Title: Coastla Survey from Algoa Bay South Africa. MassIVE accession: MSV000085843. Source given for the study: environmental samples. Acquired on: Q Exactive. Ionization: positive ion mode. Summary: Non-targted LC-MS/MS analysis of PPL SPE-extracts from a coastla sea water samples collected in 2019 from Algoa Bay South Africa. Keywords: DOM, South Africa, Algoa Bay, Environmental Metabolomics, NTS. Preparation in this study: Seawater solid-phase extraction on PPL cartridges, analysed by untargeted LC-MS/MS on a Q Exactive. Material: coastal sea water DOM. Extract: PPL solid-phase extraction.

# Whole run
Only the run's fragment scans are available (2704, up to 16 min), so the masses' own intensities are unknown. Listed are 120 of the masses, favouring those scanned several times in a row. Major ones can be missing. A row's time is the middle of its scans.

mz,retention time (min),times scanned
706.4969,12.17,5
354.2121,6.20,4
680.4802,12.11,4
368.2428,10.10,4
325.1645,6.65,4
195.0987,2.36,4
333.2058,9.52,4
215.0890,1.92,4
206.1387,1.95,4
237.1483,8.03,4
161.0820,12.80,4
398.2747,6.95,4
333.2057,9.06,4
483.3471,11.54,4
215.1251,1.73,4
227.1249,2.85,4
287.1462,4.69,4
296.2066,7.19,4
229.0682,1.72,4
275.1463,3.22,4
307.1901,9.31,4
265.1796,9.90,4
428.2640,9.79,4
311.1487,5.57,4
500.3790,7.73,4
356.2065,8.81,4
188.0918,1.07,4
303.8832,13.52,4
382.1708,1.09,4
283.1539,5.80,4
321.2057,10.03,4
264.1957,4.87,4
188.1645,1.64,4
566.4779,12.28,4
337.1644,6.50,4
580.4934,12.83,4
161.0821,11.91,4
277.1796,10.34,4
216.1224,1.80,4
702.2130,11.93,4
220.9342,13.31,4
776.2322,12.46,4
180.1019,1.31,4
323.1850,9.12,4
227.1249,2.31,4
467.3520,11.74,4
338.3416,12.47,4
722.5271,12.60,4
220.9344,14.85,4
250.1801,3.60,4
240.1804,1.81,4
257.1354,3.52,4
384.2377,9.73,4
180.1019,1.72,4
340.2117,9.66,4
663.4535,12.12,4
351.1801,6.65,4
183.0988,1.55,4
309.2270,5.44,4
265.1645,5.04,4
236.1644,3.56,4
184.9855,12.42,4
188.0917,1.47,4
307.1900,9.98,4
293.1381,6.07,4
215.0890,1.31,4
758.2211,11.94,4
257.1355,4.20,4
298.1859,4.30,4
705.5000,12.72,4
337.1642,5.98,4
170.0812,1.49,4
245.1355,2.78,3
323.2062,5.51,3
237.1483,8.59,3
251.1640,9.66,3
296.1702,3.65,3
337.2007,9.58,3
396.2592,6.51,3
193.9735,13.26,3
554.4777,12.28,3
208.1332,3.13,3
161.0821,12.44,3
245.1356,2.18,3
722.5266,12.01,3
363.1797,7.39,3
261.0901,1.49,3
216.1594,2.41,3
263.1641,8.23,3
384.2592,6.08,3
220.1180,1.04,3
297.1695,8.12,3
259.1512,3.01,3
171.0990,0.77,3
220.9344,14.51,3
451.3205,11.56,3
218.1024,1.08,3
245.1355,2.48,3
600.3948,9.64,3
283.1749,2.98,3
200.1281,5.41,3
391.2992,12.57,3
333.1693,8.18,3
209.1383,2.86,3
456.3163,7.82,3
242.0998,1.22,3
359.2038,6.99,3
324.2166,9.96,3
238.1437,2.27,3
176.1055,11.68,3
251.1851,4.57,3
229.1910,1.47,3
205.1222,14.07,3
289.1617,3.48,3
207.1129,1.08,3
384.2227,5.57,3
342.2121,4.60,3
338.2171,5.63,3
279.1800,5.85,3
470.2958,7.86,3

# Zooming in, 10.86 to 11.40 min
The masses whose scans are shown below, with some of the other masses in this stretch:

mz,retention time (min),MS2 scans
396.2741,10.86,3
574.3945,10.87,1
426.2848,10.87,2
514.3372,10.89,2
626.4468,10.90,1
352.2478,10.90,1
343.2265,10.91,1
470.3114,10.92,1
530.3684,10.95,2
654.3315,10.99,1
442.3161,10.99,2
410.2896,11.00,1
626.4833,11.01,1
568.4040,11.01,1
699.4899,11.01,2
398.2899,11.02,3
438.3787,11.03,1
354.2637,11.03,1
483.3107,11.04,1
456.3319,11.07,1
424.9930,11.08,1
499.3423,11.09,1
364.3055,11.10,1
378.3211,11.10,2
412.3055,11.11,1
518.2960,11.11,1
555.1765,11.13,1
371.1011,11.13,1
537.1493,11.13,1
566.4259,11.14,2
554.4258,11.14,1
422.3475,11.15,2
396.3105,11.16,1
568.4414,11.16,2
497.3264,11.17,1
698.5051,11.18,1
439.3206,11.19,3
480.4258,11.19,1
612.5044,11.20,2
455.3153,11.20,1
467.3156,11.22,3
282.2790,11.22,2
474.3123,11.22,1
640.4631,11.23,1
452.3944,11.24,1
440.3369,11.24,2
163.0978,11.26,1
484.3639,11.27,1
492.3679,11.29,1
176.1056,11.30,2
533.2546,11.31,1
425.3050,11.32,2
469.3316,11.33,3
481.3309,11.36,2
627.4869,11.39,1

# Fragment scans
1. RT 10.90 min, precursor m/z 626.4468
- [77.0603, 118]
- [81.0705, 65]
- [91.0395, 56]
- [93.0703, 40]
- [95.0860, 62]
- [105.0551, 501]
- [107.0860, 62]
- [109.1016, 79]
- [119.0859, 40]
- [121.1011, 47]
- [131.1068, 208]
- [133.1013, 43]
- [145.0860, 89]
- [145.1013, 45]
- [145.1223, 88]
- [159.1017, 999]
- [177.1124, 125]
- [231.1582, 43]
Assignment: Candidate ion formulas, none certain: C31H64NO11+, score 0.45. Low-mass fragments fit 159.1017 C8H15O3+, 145.1223 C8H17O2+, 145.0860 C7H13O3+, 131.1068 C7H15O2+, 109.1016 C8H13+, 105.0551 C4H9O3+, 95.0860 C7H11+.

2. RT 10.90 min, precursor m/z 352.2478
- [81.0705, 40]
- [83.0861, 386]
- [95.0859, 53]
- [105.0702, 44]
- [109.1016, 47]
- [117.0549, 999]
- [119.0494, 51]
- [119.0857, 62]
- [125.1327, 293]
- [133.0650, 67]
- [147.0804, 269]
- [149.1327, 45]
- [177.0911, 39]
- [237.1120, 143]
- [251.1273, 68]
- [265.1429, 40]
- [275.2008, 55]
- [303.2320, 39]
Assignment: Ion C20H34NO4+, likely [M+NH4]+ of C20H30O4; structure open. Estimated probability 0.96.
Annotated peaks: m/z 275.2008 C18H27O2+; m/z 251.1273 C14H19O4+; m/z 237.1120 C13H17O4+; m/z 149.1327 C11H17+; m/z 147.0804 C10H11O+; m/z 133.0650 C9H9O+; m/z 125.1327 C9H17+; m/z 119.0857 C9H11+; m/z 119.0494 C8H7O+; m/z 117.0549 C5H9O3+; m/z 109.1016 C8H13+; m/z 105.0702 C8H9+; m/z 95.0859 C7H11+; m/z 83.0861 C6H11+

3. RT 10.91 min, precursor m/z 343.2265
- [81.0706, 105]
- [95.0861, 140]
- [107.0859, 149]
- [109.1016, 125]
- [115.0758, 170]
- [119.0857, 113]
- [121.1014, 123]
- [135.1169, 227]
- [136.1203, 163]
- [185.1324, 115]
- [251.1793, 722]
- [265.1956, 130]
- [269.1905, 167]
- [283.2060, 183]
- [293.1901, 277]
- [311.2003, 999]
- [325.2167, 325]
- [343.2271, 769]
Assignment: The ion is C22H31O3+. Estimated probability 1.00.
Annotated peaks: m/z 343.2271 C22H31O3+ (precursor); m/z 325.2167 C22H29O2+; m/z 311.2003 C21H27O2+; m/z 293.1901 C21H25O+; m/z 283.2060 C20H27O+; m/z 269.1905 C19H25O+; m/z 265.1956 C20H25+; m/z 251.1793 C19H23+; m/z 185.1324 C14H17+; m/z 135.1169 C10H15+; m/z 119.0857 C9H11+; m/z 115.0758 C6H11O2+; m/z 109.1016 C8H13+; m/z 107.0859 C8H11+; m/z 95.0861 C7H11+; m/z 81.0706 C6H9+

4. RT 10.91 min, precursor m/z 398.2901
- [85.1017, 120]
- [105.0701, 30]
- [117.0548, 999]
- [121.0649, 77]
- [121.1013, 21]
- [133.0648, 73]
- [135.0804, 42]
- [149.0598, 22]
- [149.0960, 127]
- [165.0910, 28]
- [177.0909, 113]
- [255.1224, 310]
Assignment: The ion is C22H40NO5+. Estimated probability 1.00. Likely class: Phenol ethers.
Annotated peaks: m/z 255.1224 C13H19O5+; m/z 177.0909 C11H13O2+; m/z 149.0960 C10H13O+; m/z 133.0648 C9H9O+; m/z 121.0649 C8H9O+; m/z 117.0548 C5H9O3+; m/z 85.1017 C6H13+

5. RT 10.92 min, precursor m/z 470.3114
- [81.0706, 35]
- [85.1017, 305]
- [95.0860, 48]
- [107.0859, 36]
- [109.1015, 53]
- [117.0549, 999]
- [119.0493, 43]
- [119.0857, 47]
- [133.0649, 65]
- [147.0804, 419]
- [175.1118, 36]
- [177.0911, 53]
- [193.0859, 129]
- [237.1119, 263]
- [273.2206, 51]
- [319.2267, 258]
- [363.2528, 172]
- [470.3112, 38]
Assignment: Ion C25H44NO7+, likely [M+NH4]+ of C25H40O7; structure open. Estimated probability 0.91.
Annotated peaks: m/z 470.3112 C25H44NO7+ (precursor); m/z 363.2528 C22H35O4+; m/z 319.2267 C20H31O3+; m/z 273.2206 C19H29O+; m/z 237.1119 C13H17O4+; m/z 193.0859 C11H13O3+; m/z 177.0911 C11H13O2+; m/z 147.0804 C10H11O+; m/z 133.0649 C9H9O+; m/z 119.0857 C9H11+; m/z 119.0493 C8H7O+; m/z 117.0549 C5H9O3+; m/z 109.1015 C8H13+; m/z 95.0860 C7H11+; m/z 85.1017 C6H13+

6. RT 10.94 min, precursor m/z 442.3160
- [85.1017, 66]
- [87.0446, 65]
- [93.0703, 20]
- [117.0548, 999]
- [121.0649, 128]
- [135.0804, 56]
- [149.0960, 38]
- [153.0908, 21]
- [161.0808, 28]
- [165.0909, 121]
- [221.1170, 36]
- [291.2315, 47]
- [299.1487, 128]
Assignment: Ion C24H44NO6+, likely [M+NH4]+ of C24H40O6; structure open. Estimated probability 0.98. Likely class: Phenol ethers.
Candidates for C24H40O6 [M+NH4]+, with the chance of each: CCCCCCCCCc1ccc(OCCOCCOCCOCC(=O)OC)cc1: 0.43; CCCCCCC(C)(C)c1ccc(OCCOCCOCCOCC(=O)OC)cc1 (in silico): 0.04; something else: 0.53
Annotated peaks: m/z 299.1487 C15H23O6+; m/z 291.2315 C19H31O2+; m/z 165.0909 C10H13O2+; m/z 121.0649 C8H9O+; m/z 117.0548 C5H9O3+; m/z 87.0446 C4H7O2+; m/z 85.1017 C6H13+

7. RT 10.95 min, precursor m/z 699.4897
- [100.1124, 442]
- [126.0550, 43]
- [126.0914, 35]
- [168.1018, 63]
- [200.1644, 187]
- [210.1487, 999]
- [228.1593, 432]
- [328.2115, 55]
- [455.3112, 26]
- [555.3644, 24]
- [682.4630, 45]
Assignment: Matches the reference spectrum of Enniatin A. Formula C36H63N3O9, ion [M+NH4]+, structure CCC(C)C1C(=O)OC(C(C)C)C(=O)N(C)C(C(C)CC)C(=O)OC(C(C)C)C(=O)N(C)C(C(C)CC)C(=O)OC(C(C)C)C(=O)N1C. A positional isomer or stereoisomer could give the same spectrum. Compound class: Organic acids and derivatives > Peptidomimetics.
Annotated peaks: m/z 682.4630 C36H64N3O9+; m/z 555.3644 C29H51N2O8+; m/z 455.3112 C24H43N2O6+; m/z 328.2115 C17H30NO5+; m/z 228.1593 C12H22NO3+; m/z 210.1487 C12H20NO2+; m/z 200.1644 C11H22NO2+; m/z 126.0914 C7H12NO+; m/z 100.1124 C6H14N+

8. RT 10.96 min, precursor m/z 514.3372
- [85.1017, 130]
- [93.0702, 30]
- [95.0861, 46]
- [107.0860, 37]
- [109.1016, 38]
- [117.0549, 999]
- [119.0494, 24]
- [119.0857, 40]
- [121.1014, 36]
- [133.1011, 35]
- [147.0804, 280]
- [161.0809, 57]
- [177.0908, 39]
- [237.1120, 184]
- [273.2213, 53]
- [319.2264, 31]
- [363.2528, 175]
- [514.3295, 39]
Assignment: Ion C27H48NO8+, likely [M+NH4]+ of C27H44O8; structure open. Estimated probability 0.93.
Annotated peaks: m/z 363.2528 C22H35O4+; m/z 273.2213 C19H29O+; m/z 237.1120 C13H17O4+; m/z 161.0809 C7H13O4+; m/z 147.0804 C10H11O+; m/z 119.0857 C9H11+; m/z 117.0549 C5H9O3+; m/z 95.0861 C7H11+; m/z 85.1017 C6H13+

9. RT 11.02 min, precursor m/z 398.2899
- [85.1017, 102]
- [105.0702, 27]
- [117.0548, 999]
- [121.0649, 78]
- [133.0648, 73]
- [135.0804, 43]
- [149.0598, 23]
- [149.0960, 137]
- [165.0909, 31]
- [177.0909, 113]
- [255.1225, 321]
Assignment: The ion is C22H40NO5+. Estimated probability 1.00. Likely class: Phenol ethers.
Annotated peaks: m/z 255.1225 C13H19O5+; m/z 177.0909 C11H13O2+; m/z 149.0960 C10H13O+; m/z 133.0648 C9H9O+; m/z 121.0649 C8H9O+; m/z 117.0548 C5H9O3+; m/z 85.1017 C6H13+

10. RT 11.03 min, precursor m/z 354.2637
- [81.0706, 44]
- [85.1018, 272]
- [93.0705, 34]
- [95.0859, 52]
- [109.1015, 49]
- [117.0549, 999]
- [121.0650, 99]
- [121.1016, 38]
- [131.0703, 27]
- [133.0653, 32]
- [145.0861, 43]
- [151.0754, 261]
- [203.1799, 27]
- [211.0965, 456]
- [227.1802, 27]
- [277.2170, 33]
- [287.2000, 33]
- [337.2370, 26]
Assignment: Ion C20H36NO4+, likely [M+NH4]+ of C20H32O4; structure open. Estimated probability 0.94.
Annotated peaks: m/z 211.0965 C11H15O4+; m/z 151.0754 C9H11O2+; m/z 145.0861 C7H13O3+; m/z 121.0650 C8H9O+; m/z 117.0549 C5H9O3+; m/z 109.1015 C8H13+; m/z 95.0859 C7H11+; m/z 85.1018 C6H13+; m/z 81.0706 C6H9+

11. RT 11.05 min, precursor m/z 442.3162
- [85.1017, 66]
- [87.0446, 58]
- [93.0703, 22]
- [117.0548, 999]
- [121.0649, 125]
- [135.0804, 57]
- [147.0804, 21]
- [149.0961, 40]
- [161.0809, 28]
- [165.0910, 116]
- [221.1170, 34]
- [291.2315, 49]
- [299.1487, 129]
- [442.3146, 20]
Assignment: Ion C24H44NO6+, likely [M+NH4]+ of C24H40O6; structure open. Estimated probability 0.98. Likely class: Phenol ethers.
Candidates for C24H40O6 [M+NH4]+, with the chance of each: CCCCCCCCCc1ccc(OCCOCCOCCOCC(=O)OC)cc1: 0.43; CCCCCCC(C)(C)c1ccc(OCCOCCOCCOCC(=O)OC)cc1 (in silico): 0.04; something else: 0.53
Annotated peaks: m/z 442.3146 C24H44NO6+ (precursor); m/z 299.1487 C15H23O6+; m/z 291.2315 C19H31O2+; m/z 165.0910 C10H13O2+; m/z 121.0649 C8H9O+; m/z 117.0548 C5H9O3+; m/z 87.0446 C4H7O2+; m/z 85.1017 C6H13+

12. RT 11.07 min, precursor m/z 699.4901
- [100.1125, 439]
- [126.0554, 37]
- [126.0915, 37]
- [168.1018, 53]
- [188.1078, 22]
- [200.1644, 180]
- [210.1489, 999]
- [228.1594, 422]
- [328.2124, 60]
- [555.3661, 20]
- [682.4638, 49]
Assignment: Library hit: Enniatin A; C36H63N3O9; [M+NH4]+; CCC(C)C1C(=O)OC(C(C)C)C(=O)N(C)C(C(C)CC)C(=O)OC(C(C)C)C(=O)N(C)C(C(C)CC)C(=O)OC(C(C)C)C(=O)N1C. No standard was run, so an isomer is possible. Compound class: Organic acids and derivatives / Peptidomimetics.
Annotated peaks: m/z 682.4638 C36H64N3O9+; m/z 328.2124 C17H30NO5+; m/z 228.1594 C12H22NO3+; m/z 210.1489 C12H20NO2+; m/z 200.1644 C11H22NO2+; m/z 126.0915 C7H12NO+; m/z 100.1125 C6H14N+

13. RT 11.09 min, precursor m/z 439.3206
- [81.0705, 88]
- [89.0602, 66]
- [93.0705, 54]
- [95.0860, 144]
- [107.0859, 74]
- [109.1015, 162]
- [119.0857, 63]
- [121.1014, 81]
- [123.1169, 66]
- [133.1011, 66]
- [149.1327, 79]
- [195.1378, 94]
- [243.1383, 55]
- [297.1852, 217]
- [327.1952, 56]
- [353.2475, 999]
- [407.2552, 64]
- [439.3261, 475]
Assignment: Tentative composition C29H43O3+. Estimated probability 0.65.
Annotated peaks: m/z 353.2475 C24H33O2+; m/z 327.1952 C21H27O3+; m/z 297.1852 C20H25O2+; m/z 243.1383 C16H19O2+; m/z 195.1378 C12H19O2+; m/z 149.1327 C11H17+; m/z 123.1169 C9H15+; m/z 119.0857 C9H11+; m/z 109.1015 C8H13+; m/z 107.0859 C8H11+; m/z 95.0860 C7H11+; m/z 93.0705 C7H9+; m/z 81.0705 C6H9+

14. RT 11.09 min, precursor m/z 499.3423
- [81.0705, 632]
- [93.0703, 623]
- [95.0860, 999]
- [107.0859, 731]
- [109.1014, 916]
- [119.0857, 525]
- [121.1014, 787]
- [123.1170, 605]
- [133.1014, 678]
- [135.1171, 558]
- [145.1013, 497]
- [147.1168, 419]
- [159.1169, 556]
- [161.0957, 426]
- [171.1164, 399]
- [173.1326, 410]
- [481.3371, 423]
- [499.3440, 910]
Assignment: The ion is C31H47O5+. Estimated probability 1.00.
Annotated peaks: m/z 499.3440 C31H47O5+ (precursor); m/z 173.1326 C13H17+; m/z 171.1164 C13H15+; m/z 161.0957 C11H13O+; m/z 159.1169 C12H15+; m/z 147.1168 C11H15+; m/z 145.1013 C11H13+; m/z 135.1171 C10H15+; m/z 123.1170 C9H15+; m/z 119.0857 C9H11+; m/z 109.1014 C8H13+; m/z 107.0859 C8H11+; m/z 95.0860 C7H11+; m/z 93.0703 C7H9+; m/z 81.0705 C6H9+

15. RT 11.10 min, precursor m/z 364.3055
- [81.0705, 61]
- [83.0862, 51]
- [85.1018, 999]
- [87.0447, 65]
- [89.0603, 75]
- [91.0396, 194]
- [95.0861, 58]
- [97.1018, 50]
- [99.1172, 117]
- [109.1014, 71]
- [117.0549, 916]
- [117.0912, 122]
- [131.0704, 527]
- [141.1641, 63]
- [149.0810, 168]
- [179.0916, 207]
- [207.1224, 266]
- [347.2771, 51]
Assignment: Tentatively methyl 2-[2-(2-dodecoxyethoxy)ethoxy]acetate, CCCCCCCCCCCCOCCOCCOCC(=O)OC or a related isomer (C19H38O5, [M+NH4]+). Estimated probability 0.52.
Candidates for C19H38O5 [M+NH4]+, with the chance of each: methyl 2-[2-(2-dodecoxyethoxy)ethoxy]acetate, CCCCCCCCCCCCOCCOCCOCC(=O)OC: 0.43; something else: 0.57
Annotated peaks: m/z 207.1224 C9H19O5+; m/z 179.0916 C7H15O5+; m/z 149.0810 C6H13O4+; m/z 141.1641 C10H21+; m/z 131.0704 C6H11O3+; m/z 117.0912 C6H13O2+; m/z 117.0549 C5H9O3+; m/z 109.1014 C8H13+; m/z 99.1172 C7H15+; m/z 97.1018 C7H13+; m/z 95.0861 C7H11+; m/z 91.0396 C3H7O3+; m/z 87.0447 C4H7O2+; m/z 85.1018 C6H13+; m/z 83.0862 C6H11+; m/z 81.0705 C6H9+

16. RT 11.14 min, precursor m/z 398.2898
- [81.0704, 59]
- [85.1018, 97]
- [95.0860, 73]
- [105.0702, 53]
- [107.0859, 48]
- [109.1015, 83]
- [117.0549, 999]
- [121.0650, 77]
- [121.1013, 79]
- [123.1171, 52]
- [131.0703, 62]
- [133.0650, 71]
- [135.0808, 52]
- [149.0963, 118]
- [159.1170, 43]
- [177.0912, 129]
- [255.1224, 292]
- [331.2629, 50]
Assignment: Ion C22H40NO5+, likely [M+NH4]+ of C22H36O5; structure open. Estimated probability 0.94.
Annotated peaks: m/z 255.1224 C13H19O5+; m/z 177.0912 C11H13O2+; m/z 159.1170 C12H15+; m/z 149.0963 C10H13O+; m/z 133.0650 C9H9O+; m/z 131.0703 C6H11O3+; m/z 123.1171 C9H15+; m/z 121.0650 C8H9O+; m/z 117.0549 C5H9O3+; m/z 109.1015 C8H13+; m/z 107.0859 C8H11+; m/z 105.0702 C8H9+; m/z 95.0860 C7H11+; m/z 85.1018 C6H13+; m/z 81.0704 C6H9+

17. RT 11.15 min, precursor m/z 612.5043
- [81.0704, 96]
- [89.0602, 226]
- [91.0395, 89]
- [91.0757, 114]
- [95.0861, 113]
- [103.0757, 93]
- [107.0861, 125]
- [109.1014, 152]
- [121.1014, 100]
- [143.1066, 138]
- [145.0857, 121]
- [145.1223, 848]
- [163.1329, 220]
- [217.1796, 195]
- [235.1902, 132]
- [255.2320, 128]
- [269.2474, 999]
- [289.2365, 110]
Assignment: Ion C32H70NO9+, likely [M+NH4]+ of C32H66O9; structure open. Estimated probability 0.76.
Candidates for C32H66O9 [M+NH4]+, with the chance of each: CCC(O)COC(CC)COC(CC)COC(CC)COC(CC)COC(CC)COC(CC)COC(CC)CO: 0.14; OCCCCOCCCCOCCCCOCCCCOCCCCOCCCCOCCCCOCCCCO: 0.13; something else: 0.73
Annotated peaks: m/z 289.2365 C16H33O4+; m/z 269.2474 C17H33O2+; m/z 255.2320 C16H31O2+; m/z 235.1902 C12H27O4+; m/z 217.1796 C12H25O3+; m/z 163.1329 C8H19O3+; m/z 145.1223 C8H17O2+; m/z 145.0857 C7H13O3+; m/z 143.1066 C8H15O2+; m/z 109.1014 C8H13+; m/z 107.0861 C8H11+; m/z 103.0757 C5H11O2+; m/z 95.0861 C7H11+; m/z 91.0757 C4H11O2+; m/z 91.0395 C3H7O3+; m/z 81.0704 C6H9+

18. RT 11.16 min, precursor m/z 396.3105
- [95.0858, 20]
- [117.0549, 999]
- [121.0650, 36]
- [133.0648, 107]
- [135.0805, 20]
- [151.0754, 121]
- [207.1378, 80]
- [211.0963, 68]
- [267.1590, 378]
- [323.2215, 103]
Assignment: The ion is C23H42NO4+. Estimated probability 0.98. Likely class: Benzene and substituted derivatives.
Annotated peaks: m/z 323.2215 C19H31O4+; m/z 267.1590 C15H23O4+; m/z 211.0963 C11H15O4+; m/z 207.1378 C13H19O2+; m/z 151.0754 C9H11O2+; m/z 133.0648 C9H9O+; m/z 117.0549 C5H9O3+

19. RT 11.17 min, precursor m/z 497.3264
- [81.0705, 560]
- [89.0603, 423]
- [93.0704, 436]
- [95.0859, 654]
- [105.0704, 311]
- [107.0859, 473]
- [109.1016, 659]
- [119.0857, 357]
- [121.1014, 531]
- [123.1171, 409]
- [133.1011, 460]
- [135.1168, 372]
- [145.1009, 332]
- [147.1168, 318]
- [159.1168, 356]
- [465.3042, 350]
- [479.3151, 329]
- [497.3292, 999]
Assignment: The ion is C31H45O5+. Estimated probability 0.94.
Annotated peaks: m/z 497.3292 C31H45O5+ (precursor); m/z 479.3151 C31H43O4+; m/z 159.1168 C12H15+; m/z 147.1168 C11H15+; m/z 145.1009 C11H13+; m/z 135.1168 C10H15+; m/z 123.1171 C9H15+; m/z 119.0857 C9H11+; m/z 109.1016 C8H13+; m/z 107.0859 C8H11+; m/z 105.0704 C8H9+; m/z 95.0859 C7H11+; m/z 93.0704 C7H9+; m/z 81.0705 C6H9+

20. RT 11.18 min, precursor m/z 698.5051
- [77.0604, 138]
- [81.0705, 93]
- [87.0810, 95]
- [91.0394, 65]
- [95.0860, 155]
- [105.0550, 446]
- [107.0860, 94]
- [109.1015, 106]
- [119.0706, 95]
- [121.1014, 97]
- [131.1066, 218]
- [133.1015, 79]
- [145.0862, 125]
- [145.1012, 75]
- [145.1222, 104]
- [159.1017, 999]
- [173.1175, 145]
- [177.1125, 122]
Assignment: Candidate ion formulas, none certain: C35H72NO12+, score 0.48. Low-mass fragments fit 173.1175 C9H17O3+, 159.1017 C8H15O3+, 145.1222 C8H17O2+, 145.1012 C11H13+, 145.0862 C7H13O3+, 131.1066 C7H15O2+, 119.0706 C5H11O3+, 109.1015 C8H13+, 107.0860 C8H11+, 105.0550 C4H9O3+, 95.0860 C7H11+, 91.0394 C3H7O3+.

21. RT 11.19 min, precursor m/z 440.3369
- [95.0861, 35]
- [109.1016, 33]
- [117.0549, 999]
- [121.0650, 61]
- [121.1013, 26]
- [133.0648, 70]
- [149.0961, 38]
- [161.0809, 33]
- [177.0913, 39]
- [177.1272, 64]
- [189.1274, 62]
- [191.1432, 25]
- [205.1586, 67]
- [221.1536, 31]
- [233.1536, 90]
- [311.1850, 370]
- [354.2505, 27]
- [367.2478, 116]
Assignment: Ion C25H46NO5+, likely [M+NH4]+ of C25H42O5; structure open. Estimated probability 0.98.
Annotated peaks: m/z 367.2478 C21H35O5+; m/z 311.1850 C17H27O5+; m/z 233.1536 C15H21O2+; m/z 205.1586 C14H21O+; m/z 189.1274 C13H17O+; m/z 177.1272 C12H17O+; m/z 133.0648 C9H9O+; m/z 121.0650 C8H9O+; m/z 117.0549 C5H9O3+

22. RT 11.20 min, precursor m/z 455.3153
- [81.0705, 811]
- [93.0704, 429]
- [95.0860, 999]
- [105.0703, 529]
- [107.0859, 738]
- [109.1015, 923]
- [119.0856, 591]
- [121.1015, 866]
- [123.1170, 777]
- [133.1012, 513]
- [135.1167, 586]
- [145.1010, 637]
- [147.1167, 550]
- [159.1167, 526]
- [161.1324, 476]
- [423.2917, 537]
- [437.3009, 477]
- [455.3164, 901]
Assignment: The ion is C29H43O4+. Estimated probability 0.97.
Annotated peaks: m/z 455.3164 C29H43O4+ (precursor); m/z 161.1324 C12H17+; m/z 159.1167 C12H15+; m/z 147.1167 C11H15+; m/z 145.1010 C11H13+; m/z 135.1167 C10H15+; m/z 123.1170 C9H15+; m/z 119.0856 C9H11+; m/z 109.1015 C8H13+; m/z 107.0859 C8H11+; m/z 105.0703 C8H9+; m/z 95.0860 C7H11+; m/z 93.0704 C7H9+; m/z 81.0705 C6H9+

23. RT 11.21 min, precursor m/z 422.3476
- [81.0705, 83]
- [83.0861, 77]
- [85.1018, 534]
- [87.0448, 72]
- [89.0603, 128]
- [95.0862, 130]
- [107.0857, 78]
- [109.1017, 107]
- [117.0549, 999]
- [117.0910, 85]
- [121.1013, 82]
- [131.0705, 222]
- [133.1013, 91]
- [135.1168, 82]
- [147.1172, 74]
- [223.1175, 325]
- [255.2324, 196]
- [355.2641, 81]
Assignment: Ion C22H48NO6+, likely [M+NH4]+ of C22H44O6; structure open. Estimated probability 0.95.
Candidates for C22H44O6 [M+NH4]+, with the chance of each: methyl 2-[2-[2-(2-tridecoxyethoxy)ethoxy]ethoxy]acetate, CCCCCCCCCCCCCOCCOCCOCCOCC(=O)OC: 0.28; something else: 0.72
Annotated peaks: m/z 223.1175 C9H19O6+; m/z 147.1172 C11H15+; m/z 135.1168 C10H15+; m/z 131.0705 C6H11O3+; m/z 117.0910 C6H13O2+; m/z 117.0549 C5H9O3+; m/z 109.1017 C8H13+; m/z 107.0857 C8H11+; m/z 95.0862 C7H11+; m/z 87.0448 C4H7O2+; m/z 85.1018 C6H13+; m/z 83.0861 C6H11+; m/z 81.0705 C6H9+

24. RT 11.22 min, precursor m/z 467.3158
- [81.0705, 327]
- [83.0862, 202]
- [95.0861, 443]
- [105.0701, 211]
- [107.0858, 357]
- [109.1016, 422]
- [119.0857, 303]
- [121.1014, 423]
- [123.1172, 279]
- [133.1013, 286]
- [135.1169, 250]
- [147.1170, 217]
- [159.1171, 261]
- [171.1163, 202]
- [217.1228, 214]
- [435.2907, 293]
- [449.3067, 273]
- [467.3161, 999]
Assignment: The ion is C30H43O4+. Estimated probability 0.98.
Annotated peaks: m/z 467.3161 C30H43O4+ (precursor); m/z 435.2907 C29H39O3+; m/z 217.1228 C14H17O2+; m/z 171.1163 C13H15+; m/z 159.1171 C12H15+; m/z 147.1170 C11H15+; m/z 135.1169 C10H15+; m/z 123.1172 C9H15+; m/z 119.0857 C9H11+; m/z 109.1016 C8H13+; m/z 107.0858 C8H11+; m/z 105.0701 C8H9+; m/z 95.0861 C7H11+; m/z 83.0862 C6H11+; m/z 81.0705 C6H9+

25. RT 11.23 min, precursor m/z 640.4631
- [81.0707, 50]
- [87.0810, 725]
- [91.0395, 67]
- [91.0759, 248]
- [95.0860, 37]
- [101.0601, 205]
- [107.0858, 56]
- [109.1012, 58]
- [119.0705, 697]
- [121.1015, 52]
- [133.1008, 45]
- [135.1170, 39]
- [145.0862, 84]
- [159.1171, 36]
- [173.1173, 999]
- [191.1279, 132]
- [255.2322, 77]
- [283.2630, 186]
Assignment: Low-mass fragments fit 173.1173 C9H17O3+, 145.0862 C7H13O3+, 119.0705 C5H11O3+, 109.1012 C8H13+, 107.0858 C8H11+, 101.0601 C5H9O2+.

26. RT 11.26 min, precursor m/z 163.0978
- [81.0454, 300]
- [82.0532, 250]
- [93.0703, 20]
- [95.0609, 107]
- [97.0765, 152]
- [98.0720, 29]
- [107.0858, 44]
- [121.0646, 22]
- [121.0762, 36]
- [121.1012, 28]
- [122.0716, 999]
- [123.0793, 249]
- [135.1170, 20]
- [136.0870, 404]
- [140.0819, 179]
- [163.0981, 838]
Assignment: The ion is C8H11N4+. Estimated probability 1.00.
Annotated peaks: m/z 163.0981 C8H11N4+ (precursor); m/z 136.0870 C7H10N3+; m/z 123.0793 C6H9N3+•; m/z 122.0716 C6H8N3+; m/z 97.0765 C5H9N2+; m/z 95.0609 C5H7N2+; m/z 81.0454 C4H5N2+

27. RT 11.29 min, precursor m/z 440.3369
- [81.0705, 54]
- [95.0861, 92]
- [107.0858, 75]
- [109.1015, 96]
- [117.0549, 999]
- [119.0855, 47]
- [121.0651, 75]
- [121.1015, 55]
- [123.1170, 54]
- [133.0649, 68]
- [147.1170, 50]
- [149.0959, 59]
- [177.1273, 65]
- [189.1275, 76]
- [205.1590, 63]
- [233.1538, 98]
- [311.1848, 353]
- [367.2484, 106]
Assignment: The ion is C25H46NO5+. Estimated probability 0.98.
Annotated peaks: m/z 367.2484 C21H35O5+; m/z 311.1848 C17H27O5+; m/z 233.1538 C15H21O2+; m/z 205.1590 C14H21O+; m/z 189.1275 C13H17O+; m/z 177.1273 C12H17O+; m/z 149.0959 C10H13O+; m/z 147.1170 C11H15+; m/z 133.0649 C9H9O+; m/z 123.1170 C9H15+; m/z 121.0651 C8H9O+; m/z 119.0855 C9H11+; m/z 117.0549 C5H9O3+; m/z 109.1015 C8H13+; m/z 107.0858 C8H11+; m/z 95.0861 C7H11+; m/z 81.0705 C6H9+

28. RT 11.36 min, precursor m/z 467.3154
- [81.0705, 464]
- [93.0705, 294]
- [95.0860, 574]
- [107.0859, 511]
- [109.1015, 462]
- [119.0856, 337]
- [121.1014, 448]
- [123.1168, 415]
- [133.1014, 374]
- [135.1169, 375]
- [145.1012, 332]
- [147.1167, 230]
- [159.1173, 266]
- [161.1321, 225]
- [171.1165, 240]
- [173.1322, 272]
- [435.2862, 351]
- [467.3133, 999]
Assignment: The ion is C30H43O4+. Estimated probability 0.99.
Annotated peaks: m/z 467.3133 C30H43O4+ (precursor); m/z 173.1322 C13H17+; m/z 171.1165 C13H15+; m/z 161.1321 C12H17+; m/z 159.1173 C12H15+; m/z 147.1167 C11H15+; m/z 145.1012 C11H13+; m/z 135.1169 C10H15+; m/z 123.1168 C9H15+; m/z 119.0856 C9H11+; m/z 109.1015 C8H13+; m/z 107.0859 C8H11+; m/z 95.0860 C7H11+; m/z 93.0705 C7H9+; m/z 81.0705 C6H9+

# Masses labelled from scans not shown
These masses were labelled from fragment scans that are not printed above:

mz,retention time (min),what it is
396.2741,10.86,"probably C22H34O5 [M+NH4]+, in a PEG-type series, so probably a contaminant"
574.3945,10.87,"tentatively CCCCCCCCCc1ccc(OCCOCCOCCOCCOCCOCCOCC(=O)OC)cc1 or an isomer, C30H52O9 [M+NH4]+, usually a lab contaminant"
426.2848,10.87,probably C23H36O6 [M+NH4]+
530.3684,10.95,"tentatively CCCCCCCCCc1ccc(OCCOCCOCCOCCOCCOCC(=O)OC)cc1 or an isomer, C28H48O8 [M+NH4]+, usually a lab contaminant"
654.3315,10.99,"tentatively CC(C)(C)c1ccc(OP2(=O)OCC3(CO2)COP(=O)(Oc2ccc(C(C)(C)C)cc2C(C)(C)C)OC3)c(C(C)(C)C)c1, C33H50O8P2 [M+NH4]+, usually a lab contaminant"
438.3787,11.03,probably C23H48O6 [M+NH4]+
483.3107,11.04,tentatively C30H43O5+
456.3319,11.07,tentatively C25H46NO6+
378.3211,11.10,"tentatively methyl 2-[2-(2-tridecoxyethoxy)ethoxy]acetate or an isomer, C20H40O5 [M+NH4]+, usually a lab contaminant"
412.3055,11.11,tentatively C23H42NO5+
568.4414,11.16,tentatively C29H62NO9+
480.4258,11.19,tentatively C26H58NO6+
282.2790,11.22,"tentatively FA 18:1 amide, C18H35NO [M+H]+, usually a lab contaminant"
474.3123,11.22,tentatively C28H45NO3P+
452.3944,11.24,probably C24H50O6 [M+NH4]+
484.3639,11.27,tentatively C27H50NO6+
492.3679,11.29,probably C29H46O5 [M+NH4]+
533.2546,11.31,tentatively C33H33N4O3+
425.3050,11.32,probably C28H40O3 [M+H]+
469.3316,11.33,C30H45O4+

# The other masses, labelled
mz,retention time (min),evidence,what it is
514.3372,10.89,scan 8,probably C27H44O8 [M+NH4]+
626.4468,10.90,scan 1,not assigned
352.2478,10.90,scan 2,"probably C20H30O4 [M+NH4]+, in a PEG-type series, so probably a contaminant"
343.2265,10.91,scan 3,C22H31O3+
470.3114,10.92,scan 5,probably C25H40O7 [M+NH4]+
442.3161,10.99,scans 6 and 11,"probably C24H40O6 [M+NH4]+, in a PEG-type series, so probably a contaminant"
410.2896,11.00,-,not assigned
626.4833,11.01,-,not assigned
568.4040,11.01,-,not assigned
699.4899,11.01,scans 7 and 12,"putatively Enniatin A or an isomer, C36H63N3O9 [M+NH4]+"
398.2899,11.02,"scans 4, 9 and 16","probably C22H36O5 [M+NH4]+, in a PEG-type series, so probably a contaminant"
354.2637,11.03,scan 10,"probably C20H32O4 [M+NH4]+, in a PEG-type series, so probably a contaminant"
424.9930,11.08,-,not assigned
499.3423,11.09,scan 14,C31H47O5+
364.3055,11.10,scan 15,"tentatively methyl 2-[2-(2-dodecoxyethoxy)ethoxy]acetate or an isomer, C19H38O5 [M+NH4]+, usually a lab contaminant"
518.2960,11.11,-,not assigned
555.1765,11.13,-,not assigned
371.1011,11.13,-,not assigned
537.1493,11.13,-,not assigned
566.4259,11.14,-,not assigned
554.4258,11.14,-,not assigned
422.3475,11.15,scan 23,probably C22H44O6 [M+NH4]+
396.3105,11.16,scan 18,C23H42NO4+
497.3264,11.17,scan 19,C31H45O5+
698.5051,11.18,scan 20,not assigned
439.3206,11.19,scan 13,tentatively C29H43O3+
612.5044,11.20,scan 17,probably C32H66O9 [M+NH4]+
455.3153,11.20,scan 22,C29H43O4+
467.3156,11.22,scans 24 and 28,C30H43O4+
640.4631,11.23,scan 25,not assigned
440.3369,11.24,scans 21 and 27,probably C25H42O5 [M+NH4]+
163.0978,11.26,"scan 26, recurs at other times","C8H11N4+ (perhaps background, or a peak's tail)"
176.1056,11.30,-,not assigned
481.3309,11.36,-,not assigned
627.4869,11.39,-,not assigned